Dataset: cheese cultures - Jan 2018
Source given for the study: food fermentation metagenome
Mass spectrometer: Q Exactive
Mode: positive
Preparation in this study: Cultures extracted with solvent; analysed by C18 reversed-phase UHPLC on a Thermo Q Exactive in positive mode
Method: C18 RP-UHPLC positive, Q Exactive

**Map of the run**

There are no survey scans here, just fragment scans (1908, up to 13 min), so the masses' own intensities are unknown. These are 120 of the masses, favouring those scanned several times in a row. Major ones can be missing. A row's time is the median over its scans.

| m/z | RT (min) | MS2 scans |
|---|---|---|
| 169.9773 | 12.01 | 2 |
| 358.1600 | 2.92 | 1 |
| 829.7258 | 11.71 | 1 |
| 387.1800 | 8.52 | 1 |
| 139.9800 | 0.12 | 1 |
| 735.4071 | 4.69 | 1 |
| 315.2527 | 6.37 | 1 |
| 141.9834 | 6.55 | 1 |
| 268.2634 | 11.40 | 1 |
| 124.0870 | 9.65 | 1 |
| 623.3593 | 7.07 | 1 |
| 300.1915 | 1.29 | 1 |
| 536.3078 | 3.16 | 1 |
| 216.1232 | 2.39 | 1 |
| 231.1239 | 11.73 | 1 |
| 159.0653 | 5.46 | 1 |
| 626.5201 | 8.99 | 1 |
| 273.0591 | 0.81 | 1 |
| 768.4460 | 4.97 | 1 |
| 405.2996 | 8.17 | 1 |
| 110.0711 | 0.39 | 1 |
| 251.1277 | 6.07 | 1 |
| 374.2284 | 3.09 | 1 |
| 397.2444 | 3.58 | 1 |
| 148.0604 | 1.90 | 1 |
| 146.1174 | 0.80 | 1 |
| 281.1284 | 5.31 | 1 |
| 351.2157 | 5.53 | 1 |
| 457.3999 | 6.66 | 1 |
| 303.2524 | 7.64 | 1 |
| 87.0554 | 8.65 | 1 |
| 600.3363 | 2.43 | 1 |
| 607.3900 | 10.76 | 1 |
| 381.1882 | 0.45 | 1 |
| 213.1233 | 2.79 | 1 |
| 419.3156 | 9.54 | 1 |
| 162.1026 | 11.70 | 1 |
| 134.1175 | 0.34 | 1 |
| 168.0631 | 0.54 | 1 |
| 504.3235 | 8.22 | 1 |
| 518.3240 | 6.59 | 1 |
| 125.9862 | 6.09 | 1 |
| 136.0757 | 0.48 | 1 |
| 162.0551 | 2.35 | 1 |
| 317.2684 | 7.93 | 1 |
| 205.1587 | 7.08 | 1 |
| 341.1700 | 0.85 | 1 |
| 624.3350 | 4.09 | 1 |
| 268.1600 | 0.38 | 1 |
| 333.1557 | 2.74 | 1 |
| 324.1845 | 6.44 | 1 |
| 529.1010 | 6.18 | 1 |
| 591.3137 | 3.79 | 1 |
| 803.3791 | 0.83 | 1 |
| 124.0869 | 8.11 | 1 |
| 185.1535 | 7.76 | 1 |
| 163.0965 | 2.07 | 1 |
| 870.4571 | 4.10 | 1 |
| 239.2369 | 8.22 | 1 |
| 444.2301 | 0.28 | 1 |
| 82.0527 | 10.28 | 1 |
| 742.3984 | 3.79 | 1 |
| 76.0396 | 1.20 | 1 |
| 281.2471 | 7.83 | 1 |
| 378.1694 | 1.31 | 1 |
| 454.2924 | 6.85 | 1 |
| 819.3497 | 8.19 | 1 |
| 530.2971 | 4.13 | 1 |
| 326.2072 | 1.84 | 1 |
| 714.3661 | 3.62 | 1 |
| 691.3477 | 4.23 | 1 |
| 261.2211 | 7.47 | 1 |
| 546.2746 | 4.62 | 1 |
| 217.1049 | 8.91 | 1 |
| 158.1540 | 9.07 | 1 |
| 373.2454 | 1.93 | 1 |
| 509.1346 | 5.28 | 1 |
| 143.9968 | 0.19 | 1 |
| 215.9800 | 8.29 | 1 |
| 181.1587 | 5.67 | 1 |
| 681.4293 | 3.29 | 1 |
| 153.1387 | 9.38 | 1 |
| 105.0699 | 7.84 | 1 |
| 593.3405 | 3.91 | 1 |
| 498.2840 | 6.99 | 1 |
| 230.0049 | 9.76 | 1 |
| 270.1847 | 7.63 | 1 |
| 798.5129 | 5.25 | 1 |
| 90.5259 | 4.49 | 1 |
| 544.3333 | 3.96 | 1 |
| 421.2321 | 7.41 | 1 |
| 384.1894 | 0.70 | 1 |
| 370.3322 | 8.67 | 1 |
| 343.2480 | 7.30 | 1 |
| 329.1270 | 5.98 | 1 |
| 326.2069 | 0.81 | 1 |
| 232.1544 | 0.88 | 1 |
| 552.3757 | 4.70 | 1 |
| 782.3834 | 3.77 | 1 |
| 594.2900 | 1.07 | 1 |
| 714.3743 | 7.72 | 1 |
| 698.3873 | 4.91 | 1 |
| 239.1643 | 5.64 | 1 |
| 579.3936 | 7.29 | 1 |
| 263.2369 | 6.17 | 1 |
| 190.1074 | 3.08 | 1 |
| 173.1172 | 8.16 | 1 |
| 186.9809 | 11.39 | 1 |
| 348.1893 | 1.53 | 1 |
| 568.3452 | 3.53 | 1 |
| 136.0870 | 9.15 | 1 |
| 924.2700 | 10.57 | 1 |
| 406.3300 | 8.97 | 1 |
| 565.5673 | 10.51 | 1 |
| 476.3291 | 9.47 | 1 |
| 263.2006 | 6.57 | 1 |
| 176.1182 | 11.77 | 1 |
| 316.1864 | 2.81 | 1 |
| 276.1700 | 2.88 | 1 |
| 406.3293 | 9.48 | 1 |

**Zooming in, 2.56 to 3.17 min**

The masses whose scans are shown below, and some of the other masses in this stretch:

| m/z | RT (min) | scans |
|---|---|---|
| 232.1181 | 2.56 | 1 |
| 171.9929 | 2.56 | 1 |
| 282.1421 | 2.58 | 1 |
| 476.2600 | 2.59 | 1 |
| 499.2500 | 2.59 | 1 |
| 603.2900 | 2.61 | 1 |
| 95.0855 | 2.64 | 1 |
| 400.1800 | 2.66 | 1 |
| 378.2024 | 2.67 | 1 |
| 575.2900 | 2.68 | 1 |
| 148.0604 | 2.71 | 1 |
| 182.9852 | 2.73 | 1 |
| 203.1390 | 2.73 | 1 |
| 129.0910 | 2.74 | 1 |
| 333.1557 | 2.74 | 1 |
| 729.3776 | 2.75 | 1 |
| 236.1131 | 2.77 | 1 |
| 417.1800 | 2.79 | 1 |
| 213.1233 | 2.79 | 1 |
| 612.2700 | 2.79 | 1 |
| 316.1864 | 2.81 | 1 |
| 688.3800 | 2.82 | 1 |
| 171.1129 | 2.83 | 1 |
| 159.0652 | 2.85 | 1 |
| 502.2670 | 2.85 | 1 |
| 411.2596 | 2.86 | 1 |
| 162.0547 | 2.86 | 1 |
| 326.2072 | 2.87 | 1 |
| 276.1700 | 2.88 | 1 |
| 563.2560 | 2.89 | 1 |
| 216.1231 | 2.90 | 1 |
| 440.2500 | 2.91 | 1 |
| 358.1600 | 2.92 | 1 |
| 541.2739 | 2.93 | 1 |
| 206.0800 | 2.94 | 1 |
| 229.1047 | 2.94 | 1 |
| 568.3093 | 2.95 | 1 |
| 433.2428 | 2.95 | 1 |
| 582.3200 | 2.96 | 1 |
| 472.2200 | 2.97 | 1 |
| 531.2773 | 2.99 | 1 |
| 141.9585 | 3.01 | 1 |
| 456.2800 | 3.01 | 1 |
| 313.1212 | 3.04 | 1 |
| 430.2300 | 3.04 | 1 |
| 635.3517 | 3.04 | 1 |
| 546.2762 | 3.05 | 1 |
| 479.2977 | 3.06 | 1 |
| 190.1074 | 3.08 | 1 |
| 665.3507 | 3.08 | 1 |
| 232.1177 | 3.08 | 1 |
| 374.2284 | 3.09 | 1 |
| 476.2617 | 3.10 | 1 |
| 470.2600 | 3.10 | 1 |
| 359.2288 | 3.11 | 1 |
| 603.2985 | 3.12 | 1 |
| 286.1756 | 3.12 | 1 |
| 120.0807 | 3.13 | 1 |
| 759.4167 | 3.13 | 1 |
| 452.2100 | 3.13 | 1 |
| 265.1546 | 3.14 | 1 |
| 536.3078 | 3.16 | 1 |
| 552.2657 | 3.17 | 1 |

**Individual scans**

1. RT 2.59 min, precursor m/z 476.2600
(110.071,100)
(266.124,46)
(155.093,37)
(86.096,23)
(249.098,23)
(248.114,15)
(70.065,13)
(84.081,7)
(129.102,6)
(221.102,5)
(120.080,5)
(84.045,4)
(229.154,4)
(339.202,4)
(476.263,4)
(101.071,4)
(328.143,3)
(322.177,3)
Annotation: C22H34N7O5+; most likely C22H33N7O5 as [M+H]+. No structure assigned.
Candidates for C22H33N7O5 [M+H]+, with the chance of each:
  CC(C)CC1NC(=O)C2CCCN2C(=O)C(CCC(N)=O)NC(=O)C(Cc2cnc[nH]2)NC1=O (in silico) (6%)
  CCC(C)C1NC(=O)C2CCCN2C(=O)C(CCC(N)=O)NC(=O)C(Cc2cnc[nH]2)NC1=O (in silico) (6%)
  something else (88%)
Peak formulas, by exact mass:
  m/z 70.065 C4H8N+
  m/z 84.045 C4H6NO+
  m/z 84.081 C5H10N+
  m/z 86.096 C5H12N+
  m/z 110.071 C5H8N3+
  m/z 120.080 C8H10N+
  m/z 129.102 C6H13N2O+
  m/z 155.093 C6H11N4O+
  m/z 229.154 C11H21N2O3+
  m/z 248.114 C11H14N5O2+
  m/z 249.098 C11H13N4O3+
  m/z 266.124 C11H16N5O3+
  m/z 339.202 C16H27N4O4+
  m/z 476.263 C22H34N7O5+ precursor

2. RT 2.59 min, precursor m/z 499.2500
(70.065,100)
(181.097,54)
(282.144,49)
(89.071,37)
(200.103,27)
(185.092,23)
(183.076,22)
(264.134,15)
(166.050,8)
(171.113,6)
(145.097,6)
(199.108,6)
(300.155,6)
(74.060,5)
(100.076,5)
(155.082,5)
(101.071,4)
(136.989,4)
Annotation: Small ions: 171.113 C8H15N2O2+, 145.097 C6H13N2O2+, 89.071 C3H9N2O+, 74.060 C3H8NO+, 70.065 C4H8N+. Commonly read as 70.065 (proline immonium), though other structures fit.

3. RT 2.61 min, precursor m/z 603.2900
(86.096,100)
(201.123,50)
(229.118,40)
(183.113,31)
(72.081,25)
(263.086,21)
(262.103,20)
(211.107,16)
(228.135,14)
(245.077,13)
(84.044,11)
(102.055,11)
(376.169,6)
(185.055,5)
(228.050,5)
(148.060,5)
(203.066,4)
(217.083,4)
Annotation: Small ions: 102.055 C4H8NO2+, 86.096 C5H12N+, 84.044 C4H6NO+, 72.081 C4H10N+. Commonly read as 86.096 (leucine or isoleucine immonium), though other structures fit.

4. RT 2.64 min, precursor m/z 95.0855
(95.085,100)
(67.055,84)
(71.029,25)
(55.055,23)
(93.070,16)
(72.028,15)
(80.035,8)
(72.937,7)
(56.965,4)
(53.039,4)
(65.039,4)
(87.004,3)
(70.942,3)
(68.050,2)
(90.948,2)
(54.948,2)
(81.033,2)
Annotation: Ion formula probably C7H11+. This scan alone may not settle the call.
Peak formulas, by exact mass:
  m/z 53.039 C4H5+
  m/z 55.055 C4H7+
  m/z 65.039 C5H5+
  m/z 67.055 C5H7+
  m/z 95.085 C7H11+ precursor

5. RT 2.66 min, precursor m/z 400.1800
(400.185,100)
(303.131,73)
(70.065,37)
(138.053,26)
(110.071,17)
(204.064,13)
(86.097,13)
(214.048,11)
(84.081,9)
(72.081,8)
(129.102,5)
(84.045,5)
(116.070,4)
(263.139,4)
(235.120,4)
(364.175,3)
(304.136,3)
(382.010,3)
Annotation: Small ions: 116.070 C5H10NO2+, 110.071 C5H8N3+, 86.097 C5H12N+, 84.081 C5H10N+, 84.045 C4H6NO+, 72.081 C4H10N+, 70.065 C4H8N+. Commonly read as 110.071 (histidine immonium), 86.097 (leucine or isoleucine immonium), 70.065 (proline immonium), though other structures fit.

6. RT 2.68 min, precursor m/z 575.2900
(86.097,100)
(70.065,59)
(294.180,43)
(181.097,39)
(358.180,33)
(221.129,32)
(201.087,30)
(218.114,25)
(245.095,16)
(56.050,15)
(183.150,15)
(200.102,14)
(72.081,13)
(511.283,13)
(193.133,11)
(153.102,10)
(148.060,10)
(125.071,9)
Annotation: Small ions: 153.102 C8H13N2O+, 148.060 C5H10NO4+, 125.071 C6H9N2O+, 86.097 C5H12N+, 72.081 C4H10N+, 70.065 C4H8N+, 56.050 C3H6N+. Commonly read as 86.097 (leucine or isoleucine immonium), 70.065 (proline immonium), though other structures fit.

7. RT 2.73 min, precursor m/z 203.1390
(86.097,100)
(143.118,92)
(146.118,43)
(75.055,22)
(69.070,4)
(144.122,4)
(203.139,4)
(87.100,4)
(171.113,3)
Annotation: [M+H]+ of C9H18N2O3; a weak lead is methyl (2S)-2-[(2-aminoacetyl)amino]-4-methylpentanoate, COC(=O)C(CC(C)C)NC(=O)CN or something close to it. Likely class: Carboxylic acids and derivatives.
Peak formulas, by exact mass:
  m/z 69.070 C5H9+
  m/z 75.055 C2H7N2O+
  m/z 86.097 C5H12N+
  m/z 143.118 C7H15N2O+
  m/z 146.118 C7H16NO2+
  m/z 203.139 C9H19N2O3+ precursor

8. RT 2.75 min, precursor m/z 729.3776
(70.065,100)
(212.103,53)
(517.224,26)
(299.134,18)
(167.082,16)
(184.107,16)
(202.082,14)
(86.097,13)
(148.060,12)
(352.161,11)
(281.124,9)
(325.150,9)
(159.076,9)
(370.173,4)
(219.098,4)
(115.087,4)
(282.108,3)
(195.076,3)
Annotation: C31H53N8O12+; most likely C31H52N8O12 as [M+H]+. No structure assigned.
Peak formulas, by exact mass:
  m/z 70.065 C4H8N+
  m/z 86.097 C5H12N+
  m/z 148.060 C5H10NO4+
  m/z 159.076 C6H11N2O3+
  m/z 167.082 C8H11N2O2+
  m/z 184.107 C8H14N3O2+
  m/z 202.082 C7H12N3O4+
  m/z 212.103 C9H14N3O3+
  m/z 370.173 C15H24N5O6+
  m/z 517.224 C20H33N6O10+

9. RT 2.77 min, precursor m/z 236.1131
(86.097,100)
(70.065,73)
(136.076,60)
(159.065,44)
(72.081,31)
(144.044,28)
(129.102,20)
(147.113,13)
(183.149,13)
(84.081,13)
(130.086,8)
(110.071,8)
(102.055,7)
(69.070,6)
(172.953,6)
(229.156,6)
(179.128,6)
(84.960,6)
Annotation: Ion formula probably C9H18NO6+.
Peak formulas, by exact mass:
  m/z 69.070 C5H9+
  m/z 70.065 C4H8N+
  m/z 72.081 C4H10N+
  m/z 84.081 C5H10N+
  m/z 86.097 C5H12N+
  m/z 102.055 C4H8NO2+
  m/z 130.086 C6H12NO2+
  m/z 136.076 C8H10NO+
  m/z 159.065 C7H11O4+

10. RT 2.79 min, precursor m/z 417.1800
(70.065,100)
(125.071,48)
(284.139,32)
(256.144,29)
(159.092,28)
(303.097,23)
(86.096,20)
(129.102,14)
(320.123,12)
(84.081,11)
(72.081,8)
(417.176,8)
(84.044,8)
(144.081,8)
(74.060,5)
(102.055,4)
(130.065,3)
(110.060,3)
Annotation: Candidate ion formulas, none certain: C17H29N4O6S+, score 0.18. Small ions: 159.092 C10H11N2+, 144.081 C10H10N+, 129.102 C6H13N2O+, 125.071 C6H9N2O+, 86.096 C5H12N+, 84.081 C5H10N+, 84.044 C4H6NO+, 72.081 C4H10N+, 70.065 C4H8N+. Commonly read as 159.092 (tryptophan immonium), 86.096 (leucine or isoleucine immonium), 70.065 (proline immonium), though other structures fit.

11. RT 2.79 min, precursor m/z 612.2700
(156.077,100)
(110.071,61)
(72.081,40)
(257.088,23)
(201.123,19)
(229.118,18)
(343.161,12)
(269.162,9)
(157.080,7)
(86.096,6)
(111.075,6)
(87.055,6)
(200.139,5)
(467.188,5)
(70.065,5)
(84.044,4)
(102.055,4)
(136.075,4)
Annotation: Small ions: 156.077 C6H10N3O2+, 110.071 C5H8N3+, 87.055 C3H7N2O+, 86.096 C5H12N+, 72.081 C4H10N+. Commonly read as 110.071 (histidine immonium), though other structures fit.

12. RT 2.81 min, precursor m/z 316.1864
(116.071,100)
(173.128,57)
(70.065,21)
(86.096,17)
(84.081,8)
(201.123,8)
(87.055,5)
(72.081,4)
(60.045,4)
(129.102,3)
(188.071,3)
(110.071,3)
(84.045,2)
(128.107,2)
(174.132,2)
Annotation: C14H26N3O5+; most likely C14H25N3O5 as [M+H]+. No structure assigned. Likely class: Carboxylic acids and derivatives.
Candidates for C14H25N3O5 [M+H]+, with the chance of each:
  Ser-Ile-Pro, CCC(C)C(NC(=O)C(N)CO)C(=O)N1CCCC1C(=O)O (22%)
  Ser-Leu-Pro, CC(C)CC(NC(=O)C(N)CO)C(=O)N1CCCC1C(=O)O (17%)
  something else (61%)
Peak formulas, by exact mass:
  m/z 70.065 C4H8N+
  m/z 72.081 C4H10N+
  m/z 84.081 C5H10N+
  m/z 86.096 C5H12N+
  m/z 87.055 C3H7N2O+
  m/z 116.071 C5H10NO2+
  m/z 173.128 C8H17N2O2+
  m/z 201.123 C9H17N2O3+

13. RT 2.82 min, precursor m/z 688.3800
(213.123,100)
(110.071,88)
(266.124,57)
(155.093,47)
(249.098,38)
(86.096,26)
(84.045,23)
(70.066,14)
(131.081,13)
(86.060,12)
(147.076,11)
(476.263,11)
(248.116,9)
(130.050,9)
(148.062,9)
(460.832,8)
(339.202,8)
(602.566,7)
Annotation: C32H50N9O8+; most likely C32H49N9O8 as [M+H]+. No structure assigned. Likely class: Polypeptides.
Peak formulas, by exact mass:
  m/z 70.066 C4H8N+
  m/z 84.045 C4H6NO+
  m/z 86.060 C4H8NO+
  m/z 86.096 C5H12N+
  m/z 110.071 C5H8N3+
  m/z 130.050 C5H8NO3+
  m/z 131.081 C5H11N2O2+
  m/z 147.076 C5H11N2O3+
  m/z 148.062 C6H6N5+
  m/z 155.093 C6H11N4O+
  m/z 213.123 C10H17N2O3+
  m/z 249.098 C11H13N4O3+

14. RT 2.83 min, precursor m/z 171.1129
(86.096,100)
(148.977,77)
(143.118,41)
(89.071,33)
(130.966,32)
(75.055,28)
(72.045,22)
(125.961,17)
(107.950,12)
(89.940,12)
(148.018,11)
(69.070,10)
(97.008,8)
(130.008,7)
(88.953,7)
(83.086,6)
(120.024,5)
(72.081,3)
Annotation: C8H15N2O2+; most likely C8H14N2O2 as [M+H]+. No structure assigned.
Candidates for C8H14N2O2 [M+H]+, with the chance of each:
  2-methyl-5-propan-2-yl-2,5-dihydropyrazine-3,6-diol, CC1N=C(O)C(C(C)C)N=C1O (6%)
  3-(2-methylpropyl)piperazine-2,5-dione, CC(C)CC1NC(=O)CNC1=O (4%)
  something else (90%)
Peak formulas, by exact mass:
  m/z 69.070 C5H9+
  m/z 72.045 C3H6NO+
  m/z 75.055 C2H7N2O+
  m/z 83.086 C6H11+
  m/z 86.096 C5H12N+
  m/z 89.071 C3H9N2O+
  m/z 143.118 C7H15N2O+

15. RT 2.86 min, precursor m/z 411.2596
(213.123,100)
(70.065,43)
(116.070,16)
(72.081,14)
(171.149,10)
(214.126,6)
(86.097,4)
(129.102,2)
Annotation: [M+H]+ of C20H34N4O5; probably CC(C)C(N)C(=O)NC(C(=O)N1CCCC1C(=O)N1CCCC1C(=O)O)C(C)C or a near isomer. Likely class: Polypeptides.
Peak formulas, by exact mass:
  m/z 70.065 C4H8N+
  m/z 72.081 C4H10N+
  m/z 86.097 C5H12N+
  m/z 116.070 C5H10NO2+
  m/z 171.149 C9H19N2O+
  m/z 213.123 C10H17N2O3+

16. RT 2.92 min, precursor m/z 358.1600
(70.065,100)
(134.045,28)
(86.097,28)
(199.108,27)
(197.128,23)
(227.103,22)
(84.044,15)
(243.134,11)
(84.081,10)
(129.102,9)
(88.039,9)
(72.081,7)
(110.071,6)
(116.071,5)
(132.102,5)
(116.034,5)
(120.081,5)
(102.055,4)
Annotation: C15H24N3O7+; most likely C15H23N3O7 as [M+H]+. No structure assigned.
Peak formulas, by exact mass:
  m/z 70.065 C4H8N+
  m/z 72.081 C4H10N+
  m/z 84.044 C4H6NO+
  m/z 84.081 C5H10N+
  m/z 86.097 C5H12N+
  m/z 88.039 C3H6NO2+
  m/z 102.055 C4H8NO2+
  m/z 110.071 C5H8N3+
  m/z 116.034 C4H6NO3+
  m/z 116.071 C5H10NO2+
  m/z 120.081 C8H10N+
  m/z 129.102 C6H13N2O+
  m/z 132.102 C6H14NO2+
  m/z 134.045 C4H8NO4+
  m/z 197.128 C10H17N2O2+
  m/z 199.108 C9H15N2O3+
  m/z 227.103 C10H15N2O4+
  m/z 243.134 C11H19N2O4+

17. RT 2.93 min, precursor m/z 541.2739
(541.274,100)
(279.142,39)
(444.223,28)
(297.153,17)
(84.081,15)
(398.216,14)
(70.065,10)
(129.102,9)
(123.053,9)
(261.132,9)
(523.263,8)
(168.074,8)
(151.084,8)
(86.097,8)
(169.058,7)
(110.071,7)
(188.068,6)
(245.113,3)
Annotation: Ion formula probably C25H38N6NaO6+.
Peak formulas, by exact mass:
  m/z 70.065 C4H8N+
  m/z 84.081 C5H10N+
  m/z 86.097 C5H12N+
  m/z 110.071 C5H8N3+
  m/z 123.053 C4H8N2NaO+
  m/z 129.102 C6H13N2O+
  m/z 151.084 C6H12N2NaO+
  m/z 168.074 C5H11N3NaO2+
  m/z 169.058 C5H10N2NaO3+
  m/z 188.068 C9H11NNaO2+
  m/z 279.142 C11H20N4NaO3+
  m/z 398.216 C19H29N5NaO3+
  m/z 523.263 C25H36N6NaO5+
  m/z 541.274 C25H38N6NaO6+ precursor

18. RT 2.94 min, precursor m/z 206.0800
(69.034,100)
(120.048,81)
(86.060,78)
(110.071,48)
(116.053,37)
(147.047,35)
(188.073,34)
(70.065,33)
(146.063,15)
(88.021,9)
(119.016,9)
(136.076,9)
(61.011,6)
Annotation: Small ions: 136.076 C8H10NO+, 110.071 C5H8N3+, 86.060 C4H8NO+, 70.065 C4H8N+, 69.034 C4H5O+. Commonly read as 110.071 (histidine immonium), 70.065 (proline immonium), though other structures fit.

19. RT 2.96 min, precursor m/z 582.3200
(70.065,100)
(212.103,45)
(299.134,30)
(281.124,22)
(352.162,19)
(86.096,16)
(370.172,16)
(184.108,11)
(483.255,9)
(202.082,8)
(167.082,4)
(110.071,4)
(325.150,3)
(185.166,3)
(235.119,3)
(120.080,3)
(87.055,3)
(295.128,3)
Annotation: Small ions: 86.096 C5H12N+, 70.065 C4H8N+. Commonly read as 86.096 (leucine or isoleucine immonium), 70.065 (proline immonium), though other structures fit.

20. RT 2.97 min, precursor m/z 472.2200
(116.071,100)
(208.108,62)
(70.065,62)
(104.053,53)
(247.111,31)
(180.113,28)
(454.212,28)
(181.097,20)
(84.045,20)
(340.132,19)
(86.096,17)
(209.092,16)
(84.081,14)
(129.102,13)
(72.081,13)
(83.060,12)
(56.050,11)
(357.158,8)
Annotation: Candidate ion formulas, none certain: C26H31N3NaO4+, score 0.23. Small ions: 129.102 C6H13N2O+, 116.071 C5H10NO2+, 86.096 C5H12N+, 84.081 C5H10N+, 84.045 C4H6NO+, 83.060 C4H7N2+, 72.081 C4H10N+, 70.065 C4H8N+, 56.050 C3H6N+. Commonly read as 86.096 (leucine or isoleucine immonium), 84.045 (glutamate or glutamine fragment), 70.065 (proline immonium), though other structures fit.

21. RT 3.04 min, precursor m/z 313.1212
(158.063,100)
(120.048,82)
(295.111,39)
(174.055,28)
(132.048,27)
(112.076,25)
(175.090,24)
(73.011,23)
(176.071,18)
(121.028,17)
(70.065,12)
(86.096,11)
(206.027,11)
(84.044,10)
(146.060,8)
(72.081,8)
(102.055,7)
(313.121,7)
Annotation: C14H21N2O4S+; most likely C14H20N2O4S as [M+H]+. No structure assigned.
Peak formulas, by exact mass:
  m/z 70.065 C4H8N+
  m/z 72.081 C4H10N+
  m/z 73.011 C3H5S+
  m/z 84.044 C4H6NO+
  m/z 86.096 C5H12N+
  m/z 102.055 C4H8NO2+
  m/z 112.076 C6H10NO+
  m/z 120.048 C4H10NOS+
  m/z 121.028 C7H5O2+
  m/z 132.048 C5H10NOS+
  m/z 146.060 C9H8NO+
  m/z 158.063 C7H12NOS+
  m/z 174.055 C10H8NO2+
  m/z 175.090 C7H15N2OS+
  m/z 176.071 C10H10NO2+
  m/z 295.111 C14H19N2O3S+
  m/z 313.121 C14H21N2O4S+ precursor

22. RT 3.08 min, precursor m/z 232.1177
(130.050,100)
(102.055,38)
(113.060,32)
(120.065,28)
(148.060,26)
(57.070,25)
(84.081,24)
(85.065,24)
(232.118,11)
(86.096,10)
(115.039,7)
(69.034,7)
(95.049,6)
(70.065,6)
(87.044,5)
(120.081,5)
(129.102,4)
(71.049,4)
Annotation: C10H18NO5+; most likely C10H17NO5 as [M+H]+. No structure assigned. Likely class: Carboxylic acids and derivatives.
Peak formulas, by exact mass:
  m/z 57.070 C4H9+
  m/z 69.034 C4H5O+
  m/z 70.065 C4H8N+
  m/z 71.049 C4H7O+
  m/z 84.081 C5H10N+
  m/z 85.065 C5H9O+
  m/z 86.096 C5H12N+
  m/z 87.044 C4H7O2+
  m/z 95.049 C6H7O+
  m/z 102.055 C4H8NO2+
  m/z 113.060 C6H9O2+
  m/z 115.039 C5H7O3+
  m/z 120.065 C4H10NO3+
  m/z 120.081 C8H10N+
  m/z 130.050 C5H8NO3+
  m/z 148.060 C5H10NO4+
  m/z 232.118 C10H18NO5+ precursor

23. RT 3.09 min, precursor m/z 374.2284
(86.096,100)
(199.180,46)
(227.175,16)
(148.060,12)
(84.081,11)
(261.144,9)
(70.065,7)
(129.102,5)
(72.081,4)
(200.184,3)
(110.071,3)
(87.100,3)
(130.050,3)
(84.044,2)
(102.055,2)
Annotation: [M+H]+ of C17H31N3O6; a weak lead is Ile-Ile-Glu, CCC(C)C(N)C(=O)NC(C(=O)NC(CCC(=O)O)C(=O)O)C(C)CC or something close to it.
Candidates for C17H31N3O6 [M+H]+, with the chance of each:
  Ile-Ile-Glu, CCC(C)C(N)C(=O)NC(C(=O)NC(CCC(=O)O)C(=O)O)C(C)CC (17%)
  Leu-Leu-Glu, CC(C)CC(N)C(=O)NC(CC(C)C)C(=O)NC(CCC(=O)O)C(=O)O (10%)
  Ile-Leu-Glu, CCC(C)C(N)C(=O)NC(CC(C)C)C(=O)NC(CCC(=O)O)C(=O)O (7%)
  Leu-Ile-Glu, CCC(C)C(NC(=O)C(N)CC(C)C)C(=O)NC(CCC(=O)O)C(=O)O (5%)
  something else (61%)
Peak formulas, by exact mass:
  m/z 70.065 C4H8N+
  m/z 72.081 C4H10N+
  m/z 84.081 C5H10N+
  m/z 86.096 C5H12N+
  m/z 129.102 C6H13N2O+
  m/z 148.060 C5H10NO4+
  m/z 199.180 C11H23N2O+
  m/z 227.175 C12H23N2O2+
  m/z 261.144 C11H21N2O5+

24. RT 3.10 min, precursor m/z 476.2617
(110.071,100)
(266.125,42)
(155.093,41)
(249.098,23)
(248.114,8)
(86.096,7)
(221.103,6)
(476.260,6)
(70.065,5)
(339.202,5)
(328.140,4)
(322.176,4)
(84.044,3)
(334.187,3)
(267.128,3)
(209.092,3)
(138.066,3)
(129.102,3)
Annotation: C22H34N7O5+; most likely C22H33N7O5 as [M+H]+. No structure assigned.
Candidates for C22H33N7O5 [M+H]+, with the chance of each:
  CC(C)CC1NC(=O)C2CCCN2C(=O)C(CCC(N)=O)NC(=O)C(Cc2cnc[nH]2)NC1=O (in silico) (6%)
  CCC(C)C1NC(=O)C2CCCN2C(=O)C(CCC(N)=O)NC(=O)C(Cc2cnc[nH]2)NC1=O (in silico) (6%)
  something else (88%)
Peak formulas, by exact mass:
  m/z 70.065 C4H8N+
  m/z 86.096 C5H12N+
  m/z 110.071 C5H8N3+
  m/z 155.093 C6H11N4O+
  m/z 221.103 C10H13N4O2+
  m/z 248.114 C11H14N5O2+
  m/z 249.098 C11H13N4O3+
  m/z 266.125 C11H16N5O3+
  m/z 339.202 C16H27N4O4+
  m/z 476.260 C22H34N7O5+ precursor

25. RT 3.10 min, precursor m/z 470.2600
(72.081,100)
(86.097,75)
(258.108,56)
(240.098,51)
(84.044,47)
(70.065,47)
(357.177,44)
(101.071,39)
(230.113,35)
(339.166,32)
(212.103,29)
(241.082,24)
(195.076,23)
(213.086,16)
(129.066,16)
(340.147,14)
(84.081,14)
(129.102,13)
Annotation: Ion formula probably C21H36N5O7+.
Peak formulas, by exact mass:
  m/z 70.065 C4H8N+
  m/z 72.081 C4H10N+
  m/z 84.044 C4H6NO+
  m/z 84.081 C5H10N+
  m/z 86.097 C5H12N+
  m/z 101.071 C4H9N2O+
  m/z 129.066 C5H9N2O2+
  m/z 129.102 C6H13N2O+
  m/z 195.076 C9H11N2O3+
  m/z 212.103 C9H14N3O3+
  m/z 213.086 C9H13N2O4+
  m/z 230.113 C9H16N3O4+
  m/z 240.098 C10H14N3O4+
  m/z 241.082 C10H13N2O5+
  m/z 258.108 C10H16N3O5+
  m/z 339.166 C15H23N4O5+
  m/z 357.177 C15H25N4O6+

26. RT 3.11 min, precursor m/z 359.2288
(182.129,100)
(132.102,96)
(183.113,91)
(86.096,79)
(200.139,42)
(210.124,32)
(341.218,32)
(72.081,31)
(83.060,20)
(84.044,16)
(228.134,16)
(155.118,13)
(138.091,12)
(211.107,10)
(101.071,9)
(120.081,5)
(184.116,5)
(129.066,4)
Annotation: [M+H]+ of C16H30N4O5; a weak lead is Gln-Val-Leu, CC(C)CC(NC(=O)C(NC(=O)C(N)CCC(N)=O)C(C)C)C(=O)O or something close to it.
Candidates for C16H30N4O5 [M+H]+, with the chance of each:
  Gln-Val-Leu, CC(C)CC(NC(=O)C(NC(=O)C(N)CCC(N)=O)C(C)C)C(=O)O (33%)
  Gln-Val-Ile, CCC(C)C(NC(=O)C(NC(=O)C(N)CCC(N)=O)C(C)C)C(=O)O (12%)
  something else (55%)
Peak formulas, by exact mass:
  m/z 72.081 C4H10N+
  m/z 83.060 C4H7N2+
  m/z 84.044 C4H6NO+
  m/z 86.096 C5H12N+
  m/z 101.071 C4H9N2O+
  m/z 120.081 C8H10N+
  m/z 129.066 C5H9N2O2+
  m/z 132.102 C6H14NO2+
  m/z 138.091 C8H12NO+
  m/z 155.118 C8H15N2O+
  m/z 182.129 C9H16N3O+
  m/z 183.113 C9H15N2O2+
  m/z 200.139 C9H18N3O2+
  m/z 210.124 C10H16N3O2+
  m/z 211.107 C10H15N2O3+
  m/z 228.134 C10H18N3O3+
  m/z 341.218 C16H29N4O4+

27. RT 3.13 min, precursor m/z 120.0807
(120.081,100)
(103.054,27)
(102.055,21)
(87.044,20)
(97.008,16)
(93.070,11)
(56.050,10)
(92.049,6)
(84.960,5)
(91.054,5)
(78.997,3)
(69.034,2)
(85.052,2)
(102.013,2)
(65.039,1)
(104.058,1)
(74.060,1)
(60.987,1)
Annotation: The ion is C8H10N+. May be an in-source fragment.

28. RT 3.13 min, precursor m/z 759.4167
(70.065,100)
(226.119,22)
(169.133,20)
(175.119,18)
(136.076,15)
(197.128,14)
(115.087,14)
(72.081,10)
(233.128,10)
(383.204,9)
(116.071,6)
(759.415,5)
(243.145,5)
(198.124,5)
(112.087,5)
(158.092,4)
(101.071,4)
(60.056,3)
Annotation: Candidate ion formulas, none certain: C39H59N4O11+, score 0.10. Small ions: 169.133 C9H17N2O+, 136.076 C8H10NO+, 116.071 C5H10NO2+, 115.087 C5H11N2O+, 72.081 C4H10N+, 70.065 C4H8N+. Commonly read as 70.065 (proline immonium), though other structures fit.

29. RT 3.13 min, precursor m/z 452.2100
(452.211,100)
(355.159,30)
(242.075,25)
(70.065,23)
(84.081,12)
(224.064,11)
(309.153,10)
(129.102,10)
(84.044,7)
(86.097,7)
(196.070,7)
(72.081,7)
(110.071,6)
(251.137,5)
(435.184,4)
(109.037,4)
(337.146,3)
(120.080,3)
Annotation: Losses from the precursor: NH3 to 435.184. Small ions: 129.102 C6H13N2O+, 120.080 C8H10N+, 110.071 C5H8N3+, 86.097 C5H12N+, 84.081 C5H10N+, 84.044 C4H6NO+, 72.081 C4H10N+, 70.065 C4H8N+. Commonly read as 110.071 (histidine immonium), 86.097 (leucine or isoleucine immonium), 84.081 (lysine or pipecolate immonium), though other structures fit.

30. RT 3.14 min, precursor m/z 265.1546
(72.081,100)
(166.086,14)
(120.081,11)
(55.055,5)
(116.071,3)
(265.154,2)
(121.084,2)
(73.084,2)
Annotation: [M+H]+ of C14H20N2O3; probably Valylphenylalanine, CC(C)C(N)C(=O)NC(Cc1ccccc1)C(=O)O or a near isomer. Likely class: Carboxylic acids and derivatives.
Candidates for C14H20N2O3 [M+H]+, with the chance of each:
  Valylphenylalanine, CC(C)C(N)C(=O)NC(Cc1ccccc1)C(=O)O (48%)
  something else (52%)
Peak formulas, by exact mass:
  m/z 55.055 C4H7+
  m/z 72.081 C4H10N+
  m/z 120.081 C8H10N+
  m/z 166.086 C9H12NO2+
  m/z 265.154 C14H21N2O3+ precursor

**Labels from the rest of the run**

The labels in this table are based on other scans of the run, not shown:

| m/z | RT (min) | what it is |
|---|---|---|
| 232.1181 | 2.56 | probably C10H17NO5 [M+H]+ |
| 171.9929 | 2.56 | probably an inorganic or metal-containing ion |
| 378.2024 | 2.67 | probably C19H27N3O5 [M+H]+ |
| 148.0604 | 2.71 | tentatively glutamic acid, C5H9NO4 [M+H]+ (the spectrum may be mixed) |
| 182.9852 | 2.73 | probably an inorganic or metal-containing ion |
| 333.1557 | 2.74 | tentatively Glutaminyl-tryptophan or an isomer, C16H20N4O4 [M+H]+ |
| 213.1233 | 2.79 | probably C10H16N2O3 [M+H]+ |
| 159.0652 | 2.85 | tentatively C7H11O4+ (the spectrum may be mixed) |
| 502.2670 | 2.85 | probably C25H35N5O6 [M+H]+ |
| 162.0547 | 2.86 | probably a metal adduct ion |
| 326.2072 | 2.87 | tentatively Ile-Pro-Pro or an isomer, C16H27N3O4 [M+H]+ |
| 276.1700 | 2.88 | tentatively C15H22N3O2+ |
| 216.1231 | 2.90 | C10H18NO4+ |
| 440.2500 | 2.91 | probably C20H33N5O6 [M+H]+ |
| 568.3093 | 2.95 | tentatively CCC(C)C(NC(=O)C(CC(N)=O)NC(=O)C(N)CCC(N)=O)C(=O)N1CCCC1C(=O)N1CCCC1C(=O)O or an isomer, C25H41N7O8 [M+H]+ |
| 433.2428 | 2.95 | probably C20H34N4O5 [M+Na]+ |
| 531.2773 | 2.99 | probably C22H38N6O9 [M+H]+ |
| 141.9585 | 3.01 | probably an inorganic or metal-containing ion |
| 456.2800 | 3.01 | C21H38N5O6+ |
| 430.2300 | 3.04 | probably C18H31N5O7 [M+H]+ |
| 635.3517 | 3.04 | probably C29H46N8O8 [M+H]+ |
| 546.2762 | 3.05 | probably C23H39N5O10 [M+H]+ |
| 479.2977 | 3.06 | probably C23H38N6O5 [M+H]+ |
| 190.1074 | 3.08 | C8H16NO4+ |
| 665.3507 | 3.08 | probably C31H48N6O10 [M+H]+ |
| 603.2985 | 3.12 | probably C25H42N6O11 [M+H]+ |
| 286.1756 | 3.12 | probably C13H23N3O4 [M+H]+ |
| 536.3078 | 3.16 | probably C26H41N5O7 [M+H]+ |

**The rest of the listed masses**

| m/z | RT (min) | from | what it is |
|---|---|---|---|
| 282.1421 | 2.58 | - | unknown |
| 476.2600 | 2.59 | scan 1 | probably C22H33N7O5 [M+H]+ |
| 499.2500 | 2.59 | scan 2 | unknown |
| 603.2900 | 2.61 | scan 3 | unknown |
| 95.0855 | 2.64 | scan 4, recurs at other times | tentatively C7H11+ (perhaps background, or a peak's tail) |
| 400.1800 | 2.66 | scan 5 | unknown |
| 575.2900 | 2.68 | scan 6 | unknown |
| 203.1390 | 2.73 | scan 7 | tentatively methyl (2S)-2-[(2-aminoacetyl)amino]-4-methylpentanoate or an isomer, C9H18N2O3 [M+H]+ |
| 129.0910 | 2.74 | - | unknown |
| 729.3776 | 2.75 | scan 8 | probably C31H52N8O12 [M+H]+ |
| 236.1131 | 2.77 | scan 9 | tentatively C9H18NO6+ |
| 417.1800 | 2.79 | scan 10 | unknown |
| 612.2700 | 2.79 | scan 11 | unknown |
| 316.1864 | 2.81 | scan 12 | probably C14H25N3O5 [M+H]+ |
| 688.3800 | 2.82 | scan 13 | probably C32H49N9O8 [M+H]+ |
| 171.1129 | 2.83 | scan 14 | probably C8H14N2O2 [M+H]+ |
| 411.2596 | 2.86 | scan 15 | likely CC(C)C(N)C(=O)NC(C(=O)N1CCCC1C(=O)N1CCCC1C(=O)O)C(C)C or an isomer, C20H34N4O5 [M+H]+ |
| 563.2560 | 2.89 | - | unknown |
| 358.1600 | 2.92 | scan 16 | probably C15H23N3O7 [M+H]+ |
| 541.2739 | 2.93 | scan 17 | tentatively C25H38N6NaO6+ |
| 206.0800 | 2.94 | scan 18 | unknown |
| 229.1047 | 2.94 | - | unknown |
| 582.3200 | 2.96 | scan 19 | unknown |
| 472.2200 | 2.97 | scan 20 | unknown |
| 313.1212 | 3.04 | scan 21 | probably C14H20N2O4S [M+H]+ |
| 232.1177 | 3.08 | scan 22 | probably C10H17NO5 [M+H]+ |
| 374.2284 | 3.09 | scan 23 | tentatively Ile-Ile-Glu or an isomer, C17H31N3O6 [M+H]+ |
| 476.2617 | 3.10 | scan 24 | probably C22H33N7O5 [M+H]+ |
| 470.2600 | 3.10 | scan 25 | tentatively C21H36N5O7+ |
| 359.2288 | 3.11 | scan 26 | tentatively Gln-Val-Leu or an isomer, C16H30N4O5 [M+H]+ |
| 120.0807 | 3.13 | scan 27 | probably C8H10N+ |
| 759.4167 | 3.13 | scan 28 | unknown |
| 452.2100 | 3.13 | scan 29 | unknown |
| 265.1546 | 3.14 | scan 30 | likely Valylphenylalanine or an isomer, C14H20N2O3 [M+H]+ |
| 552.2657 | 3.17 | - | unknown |